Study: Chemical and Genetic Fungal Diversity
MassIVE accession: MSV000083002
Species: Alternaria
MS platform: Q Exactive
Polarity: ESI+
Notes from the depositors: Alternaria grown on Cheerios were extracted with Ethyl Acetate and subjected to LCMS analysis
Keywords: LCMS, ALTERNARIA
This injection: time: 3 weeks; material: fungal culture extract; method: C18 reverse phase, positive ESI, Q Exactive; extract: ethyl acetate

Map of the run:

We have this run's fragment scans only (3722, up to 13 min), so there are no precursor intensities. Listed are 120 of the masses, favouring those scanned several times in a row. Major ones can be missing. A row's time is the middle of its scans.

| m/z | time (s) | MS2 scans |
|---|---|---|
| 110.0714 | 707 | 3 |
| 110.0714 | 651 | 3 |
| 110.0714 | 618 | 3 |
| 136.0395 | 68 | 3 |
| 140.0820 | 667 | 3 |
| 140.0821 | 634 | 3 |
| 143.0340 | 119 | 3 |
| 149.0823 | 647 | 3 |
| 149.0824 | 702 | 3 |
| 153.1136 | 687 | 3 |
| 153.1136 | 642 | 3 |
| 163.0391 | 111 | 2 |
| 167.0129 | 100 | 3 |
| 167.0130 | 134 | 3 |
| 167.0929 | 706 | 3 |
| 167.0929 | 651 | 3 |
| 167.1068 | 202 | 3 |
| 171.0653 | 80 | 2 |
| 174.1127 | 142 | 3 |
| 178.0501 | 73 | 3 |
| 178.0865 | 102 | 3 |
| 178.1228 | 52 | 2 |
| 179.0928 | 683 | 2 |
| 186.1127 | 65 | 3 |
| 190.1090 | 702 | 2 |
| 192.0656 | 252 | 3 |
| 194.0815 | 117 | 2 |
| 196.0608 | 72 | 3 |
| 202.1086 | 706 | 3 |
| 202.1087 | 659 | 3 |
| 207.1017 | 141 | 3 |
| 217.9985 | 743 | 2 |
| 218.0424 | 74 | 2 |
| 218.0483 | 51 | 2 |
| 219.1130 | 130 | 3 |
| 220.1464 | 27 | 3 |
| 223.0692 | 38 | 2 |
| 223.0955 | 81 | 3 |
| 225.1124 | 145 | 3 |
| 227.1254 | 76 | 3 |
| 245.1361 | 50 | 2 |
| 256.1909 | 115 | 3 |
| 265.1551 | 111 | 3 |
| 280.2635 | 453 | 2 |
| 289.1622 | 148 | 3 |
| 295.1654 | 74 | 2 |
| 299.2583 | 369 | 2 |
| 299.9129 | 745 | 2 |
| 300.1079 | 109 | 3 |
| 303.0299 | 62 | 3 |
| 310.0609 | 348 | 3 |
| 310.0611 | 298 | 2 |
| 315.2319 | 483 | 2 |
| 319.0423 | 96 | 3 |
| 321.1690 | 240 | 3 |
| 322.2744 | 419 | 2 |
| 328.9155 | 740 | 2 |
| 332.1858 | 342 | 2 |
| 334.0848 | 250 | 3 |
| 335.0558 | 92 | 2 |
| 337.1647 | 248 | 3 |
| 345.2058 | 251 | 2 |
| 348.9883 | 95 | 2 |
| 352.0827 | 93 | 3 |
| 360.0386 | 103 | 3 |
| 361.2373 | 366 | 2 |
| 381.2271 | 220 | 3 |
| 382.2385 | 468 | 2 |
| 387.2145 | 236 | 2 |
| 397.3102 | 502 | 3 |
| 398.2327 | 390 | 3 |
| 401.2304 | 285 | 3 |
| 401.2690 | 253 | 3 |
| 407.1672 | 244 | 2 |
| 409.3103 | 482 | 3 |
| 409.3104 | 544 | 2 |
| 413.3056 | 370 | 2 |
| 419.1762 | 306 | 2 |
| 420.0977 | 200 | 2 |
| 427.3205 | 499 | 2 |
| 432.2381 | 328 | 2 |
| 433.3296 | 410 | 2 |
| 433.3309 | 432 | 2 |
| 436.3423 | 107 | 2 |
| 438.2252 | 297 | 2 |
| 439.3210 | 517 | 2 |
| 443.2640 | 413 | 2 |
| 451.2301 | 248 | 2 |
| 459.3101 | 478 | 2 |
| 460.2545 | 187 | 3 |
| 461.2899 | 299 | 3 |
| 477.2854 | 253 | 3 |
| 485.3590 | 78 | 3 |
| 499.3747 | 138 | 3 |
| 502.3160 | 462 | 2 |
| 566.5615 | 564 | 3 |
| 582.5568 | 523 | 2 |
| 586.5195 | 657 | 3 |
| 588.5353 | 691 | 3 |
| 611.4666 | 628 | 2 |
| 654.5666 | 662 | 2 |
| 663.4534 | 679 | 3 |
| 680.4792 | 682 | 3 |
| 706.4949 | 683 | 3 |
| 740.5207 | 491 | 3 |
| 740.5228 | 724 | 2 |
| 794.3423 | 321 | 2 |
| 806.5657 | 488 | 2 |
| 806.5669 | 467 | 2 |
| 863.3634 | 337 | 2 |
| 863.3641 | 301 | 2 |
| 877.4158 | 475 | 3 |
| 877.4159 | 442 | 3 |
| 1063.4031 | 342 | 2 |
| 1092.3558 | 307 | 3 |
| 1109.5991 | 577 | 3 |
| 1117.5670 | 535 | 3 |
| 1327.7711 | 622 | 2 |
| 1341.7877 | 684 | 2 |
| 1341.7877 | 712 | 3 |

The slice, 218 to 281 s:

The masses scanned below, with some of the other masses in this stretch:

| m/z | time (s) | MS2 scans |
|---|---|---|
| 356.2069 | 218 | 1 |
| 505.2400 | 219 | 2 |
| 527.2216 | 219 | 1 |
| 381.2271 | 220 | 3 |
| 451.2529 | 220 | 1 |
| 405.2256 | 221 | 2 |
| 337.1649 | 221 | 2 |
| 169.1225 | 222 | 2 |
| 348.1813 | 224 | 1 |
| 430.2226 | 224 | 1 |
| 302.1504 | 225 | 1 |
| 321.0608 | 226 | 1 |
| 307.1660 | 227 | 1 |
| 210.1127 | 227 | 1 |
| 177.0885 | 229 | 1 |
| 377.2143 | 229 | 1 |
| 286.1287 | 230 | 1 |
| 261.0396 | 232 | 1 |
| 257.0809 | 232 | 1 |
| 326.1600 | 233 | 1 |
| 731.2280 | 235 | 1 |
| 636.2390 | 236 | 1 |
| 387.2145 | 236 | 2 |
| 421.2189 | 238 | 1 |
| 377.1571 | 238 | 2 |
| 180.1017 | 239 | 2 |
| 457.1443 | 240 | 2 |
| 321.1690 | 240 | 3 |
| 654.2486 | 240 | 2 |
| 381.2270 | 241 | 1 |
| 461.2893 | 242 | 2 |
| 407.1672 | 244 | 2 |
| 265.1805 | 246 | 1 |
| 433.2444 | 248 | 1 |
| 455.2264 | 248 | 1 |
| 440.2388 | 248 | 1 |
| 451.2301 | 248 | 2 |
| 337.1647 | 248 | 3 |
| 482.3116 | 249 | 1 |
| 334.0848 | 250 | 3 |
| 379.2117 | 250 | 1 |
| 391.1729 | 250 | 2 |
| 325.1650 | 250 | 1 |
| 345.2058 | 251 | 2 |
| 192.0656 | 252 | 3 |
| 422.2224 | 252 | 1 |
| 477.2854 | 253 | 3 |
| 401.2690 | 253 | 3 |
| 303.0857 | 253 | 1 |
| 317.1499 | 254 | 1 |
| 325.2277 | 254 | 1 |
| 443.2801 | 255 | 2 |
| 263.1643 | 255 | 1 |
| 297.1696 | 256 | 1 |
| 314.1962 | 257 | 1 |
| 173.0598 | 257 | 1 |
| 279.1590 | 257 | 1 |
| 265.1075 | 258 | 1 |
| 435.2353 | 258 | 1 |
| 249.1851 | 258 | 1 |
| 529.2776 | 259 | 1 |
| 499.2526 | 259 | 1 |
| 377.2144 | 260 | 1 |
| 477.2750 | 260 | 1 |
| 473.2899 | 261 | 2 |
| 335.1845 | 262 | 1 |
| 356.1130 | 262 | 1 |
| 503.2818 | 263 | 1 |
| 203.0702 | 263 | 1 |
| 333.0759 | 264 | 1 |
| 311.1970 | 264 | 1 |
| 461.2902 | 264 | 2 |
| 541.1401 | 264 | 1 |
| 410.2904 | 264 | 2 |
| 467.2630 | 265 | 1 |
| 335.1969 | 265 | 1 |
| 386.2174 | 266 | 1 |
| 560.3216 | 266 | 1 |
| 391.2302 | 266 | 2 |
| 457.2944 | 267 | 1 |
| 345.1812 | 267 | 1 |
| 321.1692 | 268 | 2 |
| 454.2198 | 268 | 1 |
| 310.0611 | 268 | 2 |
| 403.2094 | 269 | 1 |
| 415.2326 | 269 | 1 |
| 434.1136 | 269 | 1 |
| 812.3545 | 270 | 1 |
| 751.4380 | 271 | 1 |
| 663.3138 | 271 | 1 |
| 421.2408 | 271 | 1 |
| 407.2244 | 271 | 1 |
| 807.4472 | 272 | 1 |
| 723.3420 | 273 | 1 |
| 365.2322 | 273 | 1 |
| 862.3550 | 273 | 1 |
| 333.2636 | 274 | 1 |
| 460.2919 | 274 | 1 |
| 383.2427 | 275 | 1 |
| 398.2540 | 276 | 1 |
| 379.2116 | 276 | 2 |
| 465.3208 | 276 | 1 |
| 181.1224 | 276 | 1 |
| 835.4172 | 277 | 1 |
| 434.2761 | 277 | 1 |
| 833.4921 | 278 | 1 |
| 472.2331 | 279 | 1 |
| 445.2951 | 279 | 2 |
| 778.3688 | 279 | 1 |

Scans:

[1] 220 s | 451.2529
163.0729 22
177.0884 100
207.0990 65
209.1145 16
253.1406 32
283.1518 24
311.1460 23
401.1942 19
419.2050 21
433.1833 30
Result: No annotation.

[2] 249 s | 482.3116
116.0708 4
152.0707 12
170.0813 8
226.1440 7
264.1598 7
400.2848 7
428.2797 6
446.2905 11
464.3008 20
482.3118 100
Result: Formula only (level 4): ion C26H44NO7+; adduct uncertain.
Annotated peaks: 482.3118 = precursor; 464.3008 = C26H42NO6+; 446.2905 = C26H40NO5+; 428.2797 = C26H38NO4+; 400.2848 = C25H38NO3+; 264.1598 = C15H22NO3+; 226.1440 = C12H20NO3+; 170.0813 = C8H12NO3+; 152.0707 = C8H10NO2+; 116.0708 = C5H10NO2+

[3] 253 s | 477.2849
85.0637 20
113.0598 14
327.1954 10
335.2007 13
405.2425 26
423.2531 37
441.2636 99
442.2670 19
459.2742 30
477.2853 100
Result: The ion is C27H41O7+.
Annotated peaks: 477.2853 = precursor; 459.2742 = C27H39O6+; 441.2636 = C27H37O5+; 423.2531 = C27H35O4+; 405.2425 = C27H33O3+; 327.1954 = C21H27O3+; 113.0598 = C6H9O2+

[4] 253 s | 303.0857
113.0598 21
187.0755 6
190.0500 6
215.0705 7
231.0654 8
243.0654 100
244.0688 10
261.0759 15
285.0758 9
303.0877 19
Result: C16H15O6+; most likely C16H14O6 as [M+H]+. No structure assigned.
Annotated peaks: 303.0877 = precursor; 285.0758 = C16H13O5+; 261.0759 = C14H13O5+; 243.0654 = C14H11O4+; 231.0654 = C13H11O4+; 215.0705 = C13H11O3+; 187.0755 = C12H11O2+; 113.0598 = C6H9O2+

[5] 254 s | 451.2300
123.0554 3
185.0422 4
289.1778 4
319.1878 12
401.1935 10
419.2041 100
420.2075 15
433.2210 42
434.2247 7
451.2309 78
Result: C22H36NaO8+; most likely C22H36O8 as [M+Na]+. No structure assigned.
Annotated peaks: 451.2309 = precursor; 433.2210 = C22H34NaO7+; 419.2041 = C21H32NaO7+; 319.1878 = C17H28NaO4+; 289.1778 = C16H26NaO3+

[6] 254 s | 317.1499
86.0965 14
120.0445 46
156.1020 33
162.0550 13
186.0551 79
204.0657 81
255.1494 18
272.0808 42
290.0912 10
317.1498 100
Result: C17H21N2O4+; most likely C17H20N2O4 as [M+H]+. No structure assigned.
Annotated peaks: 317.1498 = precursor; 255.1494 = C16H19N2O+; 204.0657 = C11H10NO3+; 186.0551 = C11H8NO2+; 162.0550 = C9H8NO2+; 156.1020 = C8H14NO2+; 120.0445 = C7H6NO+; 86.0965 = C5H12N+

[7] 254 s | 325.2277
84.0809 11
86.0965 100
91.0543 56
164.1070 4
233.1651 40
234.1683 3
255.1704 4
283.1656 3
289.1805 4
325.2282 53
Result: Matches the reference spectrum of Denatonium. Formula C21H29N2O, ion [M]+, structure CC[N+](CC)(CC(=O)Nc1c(C)cccc1C)Cc1ccccc1. Stereochemistry is not determined. Class: Carboxylic acids and derivatives.
Annotated peaks: 325.2282 = precursor; 233.1651 = C14H21N2O+; 91.0543 = C7H7+ benzyl/tropylium; 86.0965 = C5H12N+; 84.0809 = C5H10N+

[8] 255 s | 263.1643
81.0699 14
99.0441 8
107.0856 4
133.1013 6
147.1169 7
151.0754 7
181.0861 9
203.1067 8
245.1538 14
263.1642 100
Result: C16H23O3+; most likely C16H22O3 as [M+H]+. No structure assigned.
Annotated peaks: 263.1642 = precursor; 245.1538 = C16H21O2+; 203.1067 = C13H15O2+; 181.0861 = C10H13O3+; 151.0754 = C9H11O2+; 147.1169 = C11H15+; 133.1013 = C10H13+; 107.0856 = C8H11+; 99.0441 = C5H7O2+; 81.0699 = C6H9+

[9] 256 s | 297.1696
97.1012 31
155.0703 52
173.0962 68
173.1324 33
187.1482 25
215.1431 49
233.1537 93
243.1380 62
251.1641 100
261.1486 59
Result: The ion is C16H25O5+.
Annotated peaks: 261.1486 = C16H21O3+; 251.1641 = C15H23O3+; 243.1380 = C16H19O2+; 233.1537 = C15H21O2+; 215.1431 = C15H19O+; 187.1482 = C14H19+; 173.1324 = C13H17+; 155.0703 = C8H11O3+; 97.1012 = C7H13+

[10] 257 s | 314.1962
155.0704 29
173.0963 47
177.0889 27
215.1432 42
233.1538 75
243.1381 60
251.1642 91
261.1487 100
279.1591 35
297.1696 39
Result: C16H28NO5+; most likely C16H24O5 as [M+NH4]+. No structure assigned.
Annotated peaks: 297.1696 = C16H25O5+; 279.1591 = C16H23O4+; 261.1487 = C16H21O3+; 251.1642 = C15H23O3+; 243.1381 = C16H19O2+; 233.1538 = C15H21O2+; 215.1432 = C15H19O+; 155.0704 = C8H11O3+

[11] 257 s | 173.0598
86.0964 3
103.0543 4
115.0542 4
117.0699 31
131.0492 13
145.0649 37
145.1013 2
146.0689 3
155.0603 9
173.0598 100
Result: The ion is C11H9O2+.
Annotated peaks: 173.0598 = precursor; 145.0649 = C10H9O+; 131.0492 = C9H7O+; 117.0699 = C9H9+; 115.0542 = C9H7+; 103.0543 = C8H7+

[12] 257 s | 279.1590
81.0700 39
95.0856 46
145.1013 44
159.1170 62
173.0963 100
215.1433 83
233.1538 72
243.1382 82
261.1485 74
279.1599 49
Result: Elutes with scan 10, and the two masses fit one molecule, C16H24O5, as [M+NH4]+ there and [M+H-H2O]+ here. The ion is then C16H23O4+.
Annotated peaks: 279.1599 = precursor; 261.1485 = C16H21O3+; 243.1382 = C16H19O2+; 233.1538 = C15H21O2+; 215.1433 = C15H19O+; 173.0963 = C12H13O+; 159.1170 = C12H15+; 145.1013 = C11H13+; 95.0856 = C7H11+; 81.0700 = C6H9+

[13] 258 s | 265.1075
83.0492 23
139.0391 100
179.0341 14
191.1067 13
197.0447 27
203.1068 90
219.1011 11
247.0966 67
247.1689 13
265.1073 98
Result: The ion is C14H17O5+.
Annotated peaks: 265.1073 = precursor; 247.0966 = C14H15O4+; 219.1011 = C13H15O3+; 203.1068 = C13H15O2+; 197.0447 = C9H9O5+; 191.1067 = C12H15O2+; 179.0341 = C9H7O4+; 139.0391 = C7H7O3+; 83.0492 = C5H7O+

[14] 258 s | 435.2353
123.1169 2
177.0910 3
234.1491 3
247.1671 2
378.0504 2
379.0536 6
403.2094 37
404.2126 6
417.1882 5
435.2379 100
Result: C22H36NaO7+; most likely C22H36O7 as [M+Na]+. No structure assigned.
Annotated peaks: 435.2379 = precursor; 403.2094 = C21H32NaO6+; 247.1671 = C14H24NaO2+; 177.0910 = C11H13O2+; 123.1169 = C9H15+

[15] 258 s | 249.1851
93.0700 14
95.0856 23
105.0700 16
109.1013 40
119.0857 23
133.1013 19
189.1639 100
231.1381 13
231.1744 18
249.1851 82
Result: The ion is C16H25O2+.
Annotated peaks: 249.1851 = precursor; 231.1744 = C16H23O+; 189.1639 = C14H21+; 133.1013 = C10H13+; 119.0857 = C9H11+; 109.1013 = C8H13+; 105.0700 = C8H9+; 95.0856 = C7H11+; 93.0700 = C7H9+

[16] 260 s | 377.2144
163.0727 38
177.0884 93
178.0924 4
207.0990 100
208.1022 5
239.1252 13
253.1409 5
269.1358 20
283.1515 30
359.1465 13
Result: C14H28N6O6, [M+H]+, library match (level 2). SMILES C(OC)N(COC)c1nc(N(CO)COC)nc(N(COC)COC)n1.
Annotated peaks: 283.1515 = C11H19N6O3+; 207.0990 = C8H11N6O+; 177.0884 = C7H9N6+; 163.0727 = C6H7N6+

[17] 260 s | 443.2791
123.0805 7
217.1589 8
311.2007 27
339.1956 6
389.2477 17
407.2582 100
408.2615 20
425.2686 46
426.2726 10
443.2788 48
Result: The ion is C27H39O5+.
Annotated peaks: 443.2788 = precursor; 425.2686 = C27H37O4+; 407.2582 = C27H35O3+; 389.2477 = C27H33O2+; 339.1956 = C22H27O3+; 311.2007 = C21H27O2+; 217.1589 = C15H21O+; 123.0805 = C8H11O+

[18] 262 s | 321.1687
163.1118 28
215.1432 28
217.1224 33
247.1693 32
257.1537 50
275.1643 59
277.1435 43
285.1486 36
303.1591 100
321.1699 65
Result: C18H25O5+; most likely C18H24O5 as [M+H]+. No structure assigned.
Annotated peaks: 321.1699 = precursor; 303.1591 = C18H23O4+; 285.1486 = C18H21O3+; 277.1435 = C16H21O4+; 275.1643 = C17H23O3+; 257.1537 = C17H21O2+; 247.1693 = C16H23O2+; 217.1224 = C14H17O2+; 215.1432 = C15H19O+; 163.1118 = C11H15O+

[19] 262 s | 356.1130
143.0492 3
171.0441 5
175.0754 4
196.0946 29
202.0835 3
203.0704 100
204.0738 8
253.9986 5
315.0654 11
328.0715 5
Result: The ion is C19H18NO6+. Class: Benzene and substituted derivatives.
Annotated peaks: 203.0704 = C12H11O3+; 171.0441 = C11H7O2+

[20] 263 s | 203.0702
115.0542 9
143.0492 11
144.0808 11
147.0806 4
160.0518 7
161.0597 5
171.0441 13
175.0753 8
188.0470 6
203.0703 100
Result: The ion is C12H11O3+.
Annotated peaks: 203.0703 = precursor; 188.0470 = C11H8O3+•; 175.0753 = C11H11O2+; 171.0441 = C11H7O2+; 161.0597 = C10H9O2+; 160.0518 = C10H8O2+•; 147.0806 = C10H11O+; 143.0492 = C10H7O+; 115.0542 = C9H7+

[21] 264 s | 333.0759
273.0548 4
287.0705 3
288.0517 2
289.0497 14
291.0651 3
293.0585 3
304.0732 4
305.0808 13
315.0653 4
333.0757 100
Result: The ion is C20H13O5+.
Annotated peaks: 333.0757 = precursor; 315.0653 = C20H11O4+; 305.0808 = C19H13O4+; 304.0732 = C19H12O4+•; 291.0651 = C18H11O4+; 287.0705 = C19H11O3+

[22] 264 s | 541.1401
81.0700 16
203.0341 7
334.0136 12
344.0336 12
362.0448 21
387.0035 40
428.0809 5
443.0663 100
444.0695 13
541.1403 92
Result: The ion is best explained as C20H20F3N8O7+.
Annotated peaks: 541.1403 = precursor; 81.0700 = C6H9+

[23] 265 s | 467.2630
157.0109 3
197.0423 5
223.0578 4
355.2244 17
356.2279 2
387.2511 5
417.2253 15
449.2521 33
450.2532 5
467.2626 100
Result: C23H40NaO8+; most likely C23H40O8 as [M+Na]+. No structure assigned.
Annotated peaks: 467.2626 = precursor; 449.2521 = C23H38NaO7+; 387.2511 = C22H36NaO4+; 223.0578 = C9H12NaO5+; 197.0423 = C7H10NaO5+; 157.0109 = C4H6NaO5+

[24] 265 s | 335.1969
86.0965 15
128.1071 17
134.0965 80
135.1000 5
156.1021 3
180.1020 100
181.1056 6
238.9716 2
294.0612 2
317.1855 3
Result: C18H27N2O4+; most likely C18H26N2O4 as [M+H]+. No structure assigned. Class: Carboxylic acids and derivatives.
Annotated peaks: 180.1020 = C10H14NO2+; 134.0965 = C9H12N+; 128.1071 = C7H14NO+; 86.0965 = C5H12N+
Possible structures for C18H26N2O4 [M+H]+ (probability): Simplicilliumtide H, CCC(C)C(NC(C)=O)C(=O)N(C)C(Cc1ccccc1)C(=O)O: 0.24; CC(=O)NC(CC(C)C)C(=O)N(C)C(Cc1ccccc1)C(=O)O (in silico): 0.06; something else: 0.70

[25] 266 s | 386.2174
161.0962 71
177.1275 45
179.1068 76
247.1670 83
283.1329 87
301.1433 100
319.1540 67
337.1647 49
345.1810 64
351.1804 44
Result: The ion is C19H32NO7+.
Annotated peaks: 351.1804 = C19H27O6+; 337.1647 = C18H25O6+; 319.1540 = C18H23O5+; 301.1433 = C18H21O4+; 283.1329 = C18H19O3+; 179.1068 = C11H15O2+; 177.1275 = C12H17O+; 161.0962 = C11H13O+

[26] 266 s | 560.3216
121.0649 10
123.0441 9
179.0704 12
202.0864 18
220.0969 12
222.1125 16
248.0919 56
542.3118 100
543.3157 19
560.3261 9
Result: C31H46NO8+; most likely C31H45NO8 as [M+H]+. No structure assigned.
Annotated peaks: 560.3261 = precursor; 542.3118 = C31H44NO7+; 248.0919 = C13H14NO4+; 222.1125 = C12H16NO3+; 220.0969 = C12H14NO3+; 202.0864 = C12H12NO2+; 179.0704 = C10H11O3+; 123.0441 = C7H7O2+; 121.0649 = C8H9O+

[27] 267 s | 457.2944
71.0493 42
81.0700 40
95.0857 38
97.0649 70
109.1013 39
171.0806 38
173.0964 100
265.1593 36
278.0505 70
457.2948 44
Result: The ion is C28H41O5+.
Annotated peaks: 457.2948 = precursor; 265.1593 = C19H21O+; 173.0964 = C12H13O+; 171.0806 = C12H11O+; 109.1013 = C8H13+; 97.0649 = C6H9O+; 95.0857 = C7H11+; 81.0700 = C6H9+; 71.0493 = C4H7O+

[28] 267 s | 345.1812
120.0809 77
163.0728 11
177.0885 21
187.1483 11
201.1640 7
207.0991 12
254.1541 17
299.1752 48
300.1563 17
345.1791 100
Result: The ion is C19H25N2O4+. Class: Carboxylic acids and derivatives.
Annotated peaks: 345.1791 = precursor; 299.1752 = C18H23N2O2+; 254.1541 = C17H20NO+; 201.1640 = C15H21+; 187.1483 = C14H19+; 120.0809 = C8H10N+

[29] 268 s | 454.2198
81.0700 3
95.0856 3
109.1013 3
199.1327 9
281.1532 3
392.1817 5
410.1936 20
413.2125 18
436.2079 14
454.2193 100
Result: C24H33NNaO6+; most likely C24H33NO6 as [M+Na]+. No structure assigned.
Annotated peaks: 454.2193 = precursor; 410.1936 = C22H29NNaO5+; 281.1532 = C19H21O2+; 199.1327 = C11H19O3+; 109.1013 = C8H13+; 95.0856 = C7H11+; 81.0700 = C6H9+

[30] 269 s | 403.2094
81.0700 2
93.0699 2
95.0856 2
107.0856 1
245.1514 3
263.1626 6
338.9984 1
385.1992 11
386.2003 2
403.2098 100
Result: C21H32NaO6+; most likely C21H32O6 as [M+Na]+. No structure assigned.
Annotated peaks: 403.2098 = precursor; 385.1992 = C21H30NaO5+; 263.1626 = C14H24NaO3+; 245.1514 = C14H22NaO2+; 107.0856 = C8H11+; 95.0856 = C7H11+; 93.0699 = C7H9+; 81.0700 = C6H9+

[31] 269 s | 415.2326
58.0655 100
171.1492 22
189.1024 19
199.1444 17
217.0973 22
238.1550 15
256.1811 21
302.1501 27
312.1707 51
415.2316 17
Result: Formula C22H30N4O4, ion [M+H]+. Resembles Tentoxin (CC(C)CC1NC(=O)C(C)N(C)C(=O)CNC(=O)C(=Cc2ccccc2)N(C)C1=O) but not peak for peak; possibly an isomer.
Annotated peaks: 415.2316 = precursor; 312.1707 = C18H22N3O2+; 302.1501 = C16H20N3O3+; 256.1811 = C16H22N3+; 238.1550 = C12H20N3O2+; 217.0973 = C12H13N2O2+; 199.1444 = C10H19N2O2+; 189.1024 = C11H13N2O+; 171.1492 = C9H19N2O+; 58.0655 = C3H8N+

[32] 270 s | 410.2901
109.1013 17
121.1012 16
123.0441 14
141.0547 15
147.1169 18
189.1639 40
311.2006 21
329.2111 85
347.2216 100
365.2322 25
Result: C23H40NO5+; most likely C23H36O5 as [M+NH4]+. No structure assigned.
Annotated peaks: 365.2322 = C21H33O5+; 347.2216 = C21H31O4+; 329.2111 = C21H29O3+; 311.2006 = C21H27O2+; 189.1639 = C14H21+; 147.1169 = C11H15+; 141.0547 = C7H9O3+; 123.0441 = C7H7O2+; 109.1013 = C8H13+

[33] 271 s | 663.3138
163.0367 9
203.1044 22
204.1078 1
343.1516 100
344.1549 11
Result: Comes out with scan 18, and the two masses fit one molecule, C18H24O5, as [M+H]+ there and [2M+Na]+ here. That would make the ion C36H48NaO10+.
Annotated peaks: 343.1516 = C18H24NaO5+; 203.1044 = C11H16NaO2+; 163.0367 = C7H8NaO3+

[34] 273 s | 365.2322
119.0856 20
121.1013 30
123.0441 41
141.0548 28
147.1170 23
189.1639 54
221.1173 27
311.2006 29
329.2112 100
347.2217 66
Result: The ion is C21H33O5+.
Annotated peaks: 347.2217 = C21H31O4+; 329.2112 = C21H29O3+; 311.2006 = C21H27O2+; 221.1173 = C13H17O3+; 189.1639 = C14H21+; 147.1170 = C11H15+; 141.0548 = C7H9O3+; 123.0441 = C7H7O2+; 119.0856 = C9H11+

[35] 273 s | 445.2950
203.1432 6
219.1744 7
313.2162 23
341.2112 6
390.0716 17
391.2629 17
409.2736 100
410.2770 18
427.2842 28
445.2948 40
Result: The ion is C27H41O5+.
Annotated peaks: 445.2948 = precursor; 427.2842 = C27H39O4+; 409.2736 = C27H37O3+; 391.2629 = C27H35O2+; 341.2112 = C22H29O3+; 313.2162 = C21H29O2+; 219.1744 = C15H23O+; 203.1432 = C14H19O+

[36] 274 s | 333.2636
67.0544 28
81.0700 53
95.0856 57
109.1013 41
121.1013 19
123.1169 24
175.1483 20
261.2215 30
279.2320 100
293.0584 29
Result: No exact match. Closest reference: 13,14-dihydro Prostaglandin F1-alpha, CCCCCC(O)CCC1C(O)CC(O)C1CCCCCCC(=O)O ([M+H]+ 359.2792), shifted by -26.0157 (-C2H2). So [M+H]+ of C18H36O5. The link is tentative.
Annotated peaks: 279.2320 = C18H31O2+; 261.2215 = C18H29O+; 175.1483 = C13H19+; 123.1169 = C9H15+; 109.1013 = C8H13+; 95.0856 = C7H11+; 81.0700 = C6H9+; 67.0544 = C5H7+

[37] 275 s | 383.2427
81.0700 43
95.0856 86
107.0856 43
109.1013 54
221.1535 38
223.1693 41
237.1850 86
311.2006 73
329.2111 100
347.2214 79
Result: The ion is C21H35O6+.
Annotated peaks: 347.2214 = C21H31O4+; 329.2111 = C21H29O3+; 311.2006 = C21H27O2+; 237.1850 = C15H25O2+; 223.1693 = C14H23O2+; 221.1535 = C14H21O2+; 109.1013 = C8H13+; 107.0856 = C8H11+; 95.0856 = C7H11+; 81.0700 = C6H9+

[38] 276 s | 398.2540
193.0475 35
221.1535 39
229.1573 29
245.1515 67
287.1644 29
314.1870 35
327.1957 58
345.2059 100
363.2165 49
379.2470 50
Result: C21H36NO6+; most likely C21H32O6 as [M+NH4]+. No structure assigned.
Annotated peaks: 363.2165 = C21H31O5+; 345.2059 = C21H29O4+; 327.1957 = C21H27O3+; 314.1870 = C20H26O3+•; 287.1644 = C18H23O3+; 221.1535 = C14H21O2+

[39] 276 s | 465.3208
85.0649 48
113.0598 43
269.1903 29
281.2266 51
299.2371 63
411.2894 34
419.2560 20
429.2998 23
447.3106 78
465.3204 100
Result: C27H45O6+; most likely C27H44O6 as [M+H]+. No structure assigned. Class: Steroids and steroid derivatives.
Annotated peaks: 465.3204 = precursor; 447.3106 = C27H43O5+; 429.2998 = C27H41O4+; 411.2894 = C27H39O3+; 299.2371 = C21H31O+; 113.0598 = C6H9O2+; 85.0649 = C5H9O+

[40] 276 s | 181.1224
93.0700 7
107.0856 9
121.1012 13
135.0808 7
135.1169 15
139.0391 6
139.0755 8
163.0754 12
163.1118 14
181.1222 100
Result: The ion is C11H17O2+.
Annotated peaks: 181.1222 = precursor; 163.1118 = C11H15O+; 139.0755 = C8H11O2+; 135.1169 = C10H15+; 135.0808 = C9H11O+; 107.0856 = C8H11+; 93.0700 = C7H9+

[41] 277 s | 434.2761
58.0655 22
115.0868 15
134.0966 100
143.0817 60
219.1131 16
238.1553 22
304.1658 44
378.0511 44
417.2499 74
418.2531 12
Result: C22H36N5O4+; most likely C22H32N4O4 as [M+NH4]+. No structure assigned.
Annotated peaks: 417.2499 = C22H33N4O4+; 304.1658 = C16H22N3O3+; 238.1553 = C12H20N3O2+; 219.1131 = C12H15N2O2+; 143.0817 = C6H11N2O2+; 134.0966 = C9H12N+; 115.0868 = C5H11N2O+; 58.0655 = C3H8N+

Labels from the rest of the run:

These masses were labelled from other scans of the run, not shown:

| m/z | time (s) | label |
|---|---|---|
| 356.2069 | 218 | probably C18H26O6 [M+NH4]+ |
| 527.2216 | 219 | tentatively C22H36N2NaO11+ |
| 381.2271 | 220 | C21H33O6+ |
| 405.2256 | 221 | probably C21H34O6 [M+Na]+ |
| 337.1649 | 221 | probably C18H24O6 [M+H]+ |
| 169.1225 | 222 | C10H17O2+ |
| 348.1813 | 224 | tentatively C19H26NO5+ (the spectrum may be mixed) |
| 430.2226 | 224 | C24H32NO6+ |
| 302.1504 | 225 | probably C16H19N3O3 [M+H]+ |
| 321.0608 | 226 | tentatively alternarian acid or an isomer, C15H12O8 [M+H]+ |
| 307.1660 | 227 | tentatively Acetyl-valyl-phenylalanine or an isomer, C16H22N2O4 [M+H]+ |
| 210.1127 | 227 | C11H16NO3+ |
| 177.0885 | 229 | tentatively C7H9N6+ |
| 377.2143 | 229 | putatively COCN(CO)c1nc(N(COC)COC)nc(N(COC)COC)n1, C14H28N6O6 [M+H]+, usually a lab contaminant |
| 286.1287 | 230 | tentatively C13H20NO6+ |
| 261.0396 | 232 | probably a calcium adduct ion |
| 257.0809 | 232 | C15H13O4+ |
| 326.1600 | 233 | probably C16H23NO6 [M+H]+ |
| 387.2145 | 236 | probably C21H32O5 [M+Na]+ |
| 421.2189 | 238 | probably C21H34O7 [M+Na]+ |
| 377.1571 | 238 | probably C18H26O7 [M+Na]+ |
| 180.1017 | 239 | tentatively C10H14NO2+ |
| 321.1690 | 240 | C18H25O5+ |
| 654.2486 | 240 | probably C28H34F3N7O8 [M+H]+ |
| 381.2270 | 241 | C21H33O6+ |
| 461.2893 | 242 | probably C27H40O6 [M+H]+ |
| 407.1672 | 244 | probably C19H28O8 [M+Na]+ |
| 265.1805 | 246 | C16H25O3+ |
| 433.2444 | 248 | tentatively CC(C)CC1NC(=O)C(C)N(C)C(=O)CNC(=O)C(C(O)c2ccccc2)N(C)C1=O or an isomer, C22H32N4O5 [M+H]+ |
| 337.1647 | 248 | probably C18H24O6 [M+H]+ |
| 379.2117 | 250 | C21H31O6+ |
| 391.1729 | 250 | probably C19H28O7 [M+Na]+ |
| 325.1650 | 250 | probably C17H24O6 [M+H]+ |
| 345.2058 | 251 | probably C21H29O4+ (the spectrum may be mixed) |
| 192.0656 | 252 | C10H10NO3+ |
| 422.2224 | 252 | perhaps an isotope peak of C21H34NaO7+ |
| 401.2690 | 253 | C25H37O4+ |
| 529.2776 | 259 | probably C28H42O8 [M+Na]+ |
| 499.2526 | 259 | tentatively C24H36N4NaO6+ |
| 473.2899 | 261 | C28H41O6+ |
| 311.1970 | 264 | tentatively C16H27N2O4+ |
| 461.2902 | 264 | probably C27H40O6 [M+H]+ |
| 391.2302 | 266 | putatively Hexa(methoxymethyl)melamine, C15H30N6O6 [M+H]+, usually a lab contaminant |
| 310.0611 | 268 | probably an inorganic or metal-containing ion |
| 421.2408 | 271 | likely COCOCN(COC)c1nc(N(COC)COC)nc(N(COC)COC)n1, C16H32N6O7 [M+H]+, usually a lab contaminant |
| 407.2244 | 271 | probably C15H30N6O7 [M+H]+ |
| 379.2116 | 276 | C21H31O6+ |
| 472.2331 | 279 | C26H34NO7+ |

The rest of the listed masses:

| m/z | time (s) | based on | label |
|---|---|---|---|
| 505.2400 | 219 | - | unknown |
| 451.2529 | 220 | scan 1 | unknown |
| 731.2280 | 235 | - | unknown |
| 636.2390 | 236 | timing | probably [M+H-H2O]+ of the molecule that gives 654.2486 (C28H34F3N7O8) |
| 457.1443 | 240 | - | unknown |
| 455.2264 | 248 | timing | probably [M+Na]+ of the molecule that gives 433.2444 (C22H32N4O5) |
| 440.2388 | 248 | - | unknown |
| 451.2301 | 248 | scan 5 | probably C22H36O8 [M+Na]+ |
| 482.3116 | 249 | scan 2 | C26H44NO7+ |
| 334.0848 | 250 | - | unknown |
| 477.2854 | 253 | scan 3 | C27H41O7+ |
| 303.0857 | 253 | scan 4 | probably C16H14O6 [M+H]+ |
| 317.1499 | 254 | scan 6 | probably C17H20N2O4 [M+H]+ |
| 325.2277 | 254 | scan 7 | putatively Denatonium, C21H29N2O [M]+, usually a lab contaminant |
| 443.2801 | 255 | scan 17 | C27H39O5+ |
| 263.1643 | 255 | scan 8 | probably C16H22O3 [M+H]+ |
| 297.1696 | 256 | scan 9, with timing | probably [M+H]+ of the molecule that gives 314.1962 (C16H24O5) |
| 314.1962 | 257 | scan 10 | probably C16H24O5 [M+NH4]+ |
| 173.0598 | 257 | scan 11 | C11H9O2+ |
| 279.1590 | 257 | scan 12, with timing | probably [M+H-H2O]+ of the molecule that gives 314.1962 (C16H24O5) |
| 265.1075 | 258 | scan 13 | C14H17O5+ |
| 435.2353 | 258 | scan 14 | probably C22H36O7 [M+Na]+ |
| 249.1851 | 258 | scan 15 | C16H25O2+ |
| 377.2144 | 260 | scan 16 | putatively COCN(CO)c1nc(N(COC)COC)nc(N(COC)COC)n1, C14H28N6O6 [M+H]+, usually a lab contaminant |
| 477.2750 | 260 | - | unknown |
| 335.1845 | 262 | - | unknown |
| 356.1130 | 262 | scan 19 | C19H18NO6+ |
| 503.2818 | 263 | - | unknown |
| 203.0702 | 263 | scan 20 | C12H11O3+ |
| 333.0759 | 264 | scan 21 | C20H13O5+ |
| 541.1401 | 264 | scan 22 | C20H20F3N8O7+ |
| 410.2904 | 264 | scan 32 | probably C23H36O5 [M+NH4]+ |
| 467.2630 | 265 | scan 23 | probably C23H40O8 [M+Na]+ |
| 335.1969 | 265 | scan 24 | probably C18H26N2O4 [M+H]+ |
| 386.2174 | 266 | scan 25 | C19H32NO7+ |
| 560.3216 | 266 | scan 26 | probably C31H45NO8 [M+H]+ |
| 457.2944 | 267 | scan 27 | C28H41O5+ |
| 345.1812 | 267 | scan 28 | C19H25N2O4+ |
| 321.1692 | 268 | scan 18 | probably C18H24O5 [M+H]+ |
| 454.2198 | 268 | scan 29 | probably C24H33NO6 [M+Na]+ |
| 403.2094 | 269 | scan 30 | probably C21H32O6 [M+Na]+ |
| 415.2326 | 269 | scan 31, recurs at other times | tentatively Tentoxin or an isomer, C22H30N4O4 [M+H]+ (perhaps background, or a peak's tail) |
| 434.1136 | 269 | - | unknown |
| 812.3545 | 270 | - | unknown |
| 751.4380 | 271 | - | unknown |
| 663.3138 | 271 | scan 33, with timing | probably [2M+Na]+ of the molecule that gives 321.1692 (C18H24O5) |
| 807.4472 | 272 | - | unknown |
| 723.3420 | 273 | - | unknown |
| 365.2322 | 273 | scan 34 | C21H33O5+ |
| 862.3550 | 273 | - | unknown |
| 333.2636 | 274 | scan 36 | probably C18H36O5 [M+H]+ |
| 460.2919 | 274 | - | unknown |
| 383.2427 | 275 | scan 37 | C21H35O6+ |
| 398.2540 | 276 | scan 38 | probably C21H32O6 [M+NH4]+ |
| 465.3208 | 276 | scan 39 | probably C27H44O6 [M+H]+ |
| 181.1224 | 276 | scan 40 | C11H17O2+ |
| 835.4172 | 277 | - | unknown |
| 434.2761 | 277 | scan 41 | probably C22H32N4O4 [M+NH4]+ |
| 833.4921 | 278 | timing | probably [2M+H]+ of the molecule that gives 434.2761 (C22H32N4O4) |
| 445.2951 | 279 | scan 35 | C27H41O5+ |
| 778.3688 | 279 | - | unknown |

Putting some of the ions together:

- At 240 s, 2 masses probably come from one molecule, C28H34F3N7O8: 654.2486 [M+H]+ and 636.2390 [M+H-H2O]+.
- At 248 s, 2 masses probably come from one molecule, tentatively CC(C)CC1NC(=O)C(C)N(C)C(=O)CNC(=O)C(C(O)c2ccccc2)N(C)C1=O or an isomer (C22H32N4O5): 433.2444 [M+H]+ and 455.2264 [M+Na]+.
- At 257 s, 3 masses probably come from one molecule, C16H24O5: 314.1962 [M+NH4]+, 297.1696 [M+H]+ and 279.1590 [M+H-H2O]+.
- At 268 s, 2 masses probably come from one molecule, C18H24O5: 321.1692 [M+H]+ and 663.3138 [2M+Na]+.
- At 277 s, 2 masses probably come from one molecule, C22H32N4O4: 434.2761 [M+NH4]+ and 833.4921 [2M+H]+.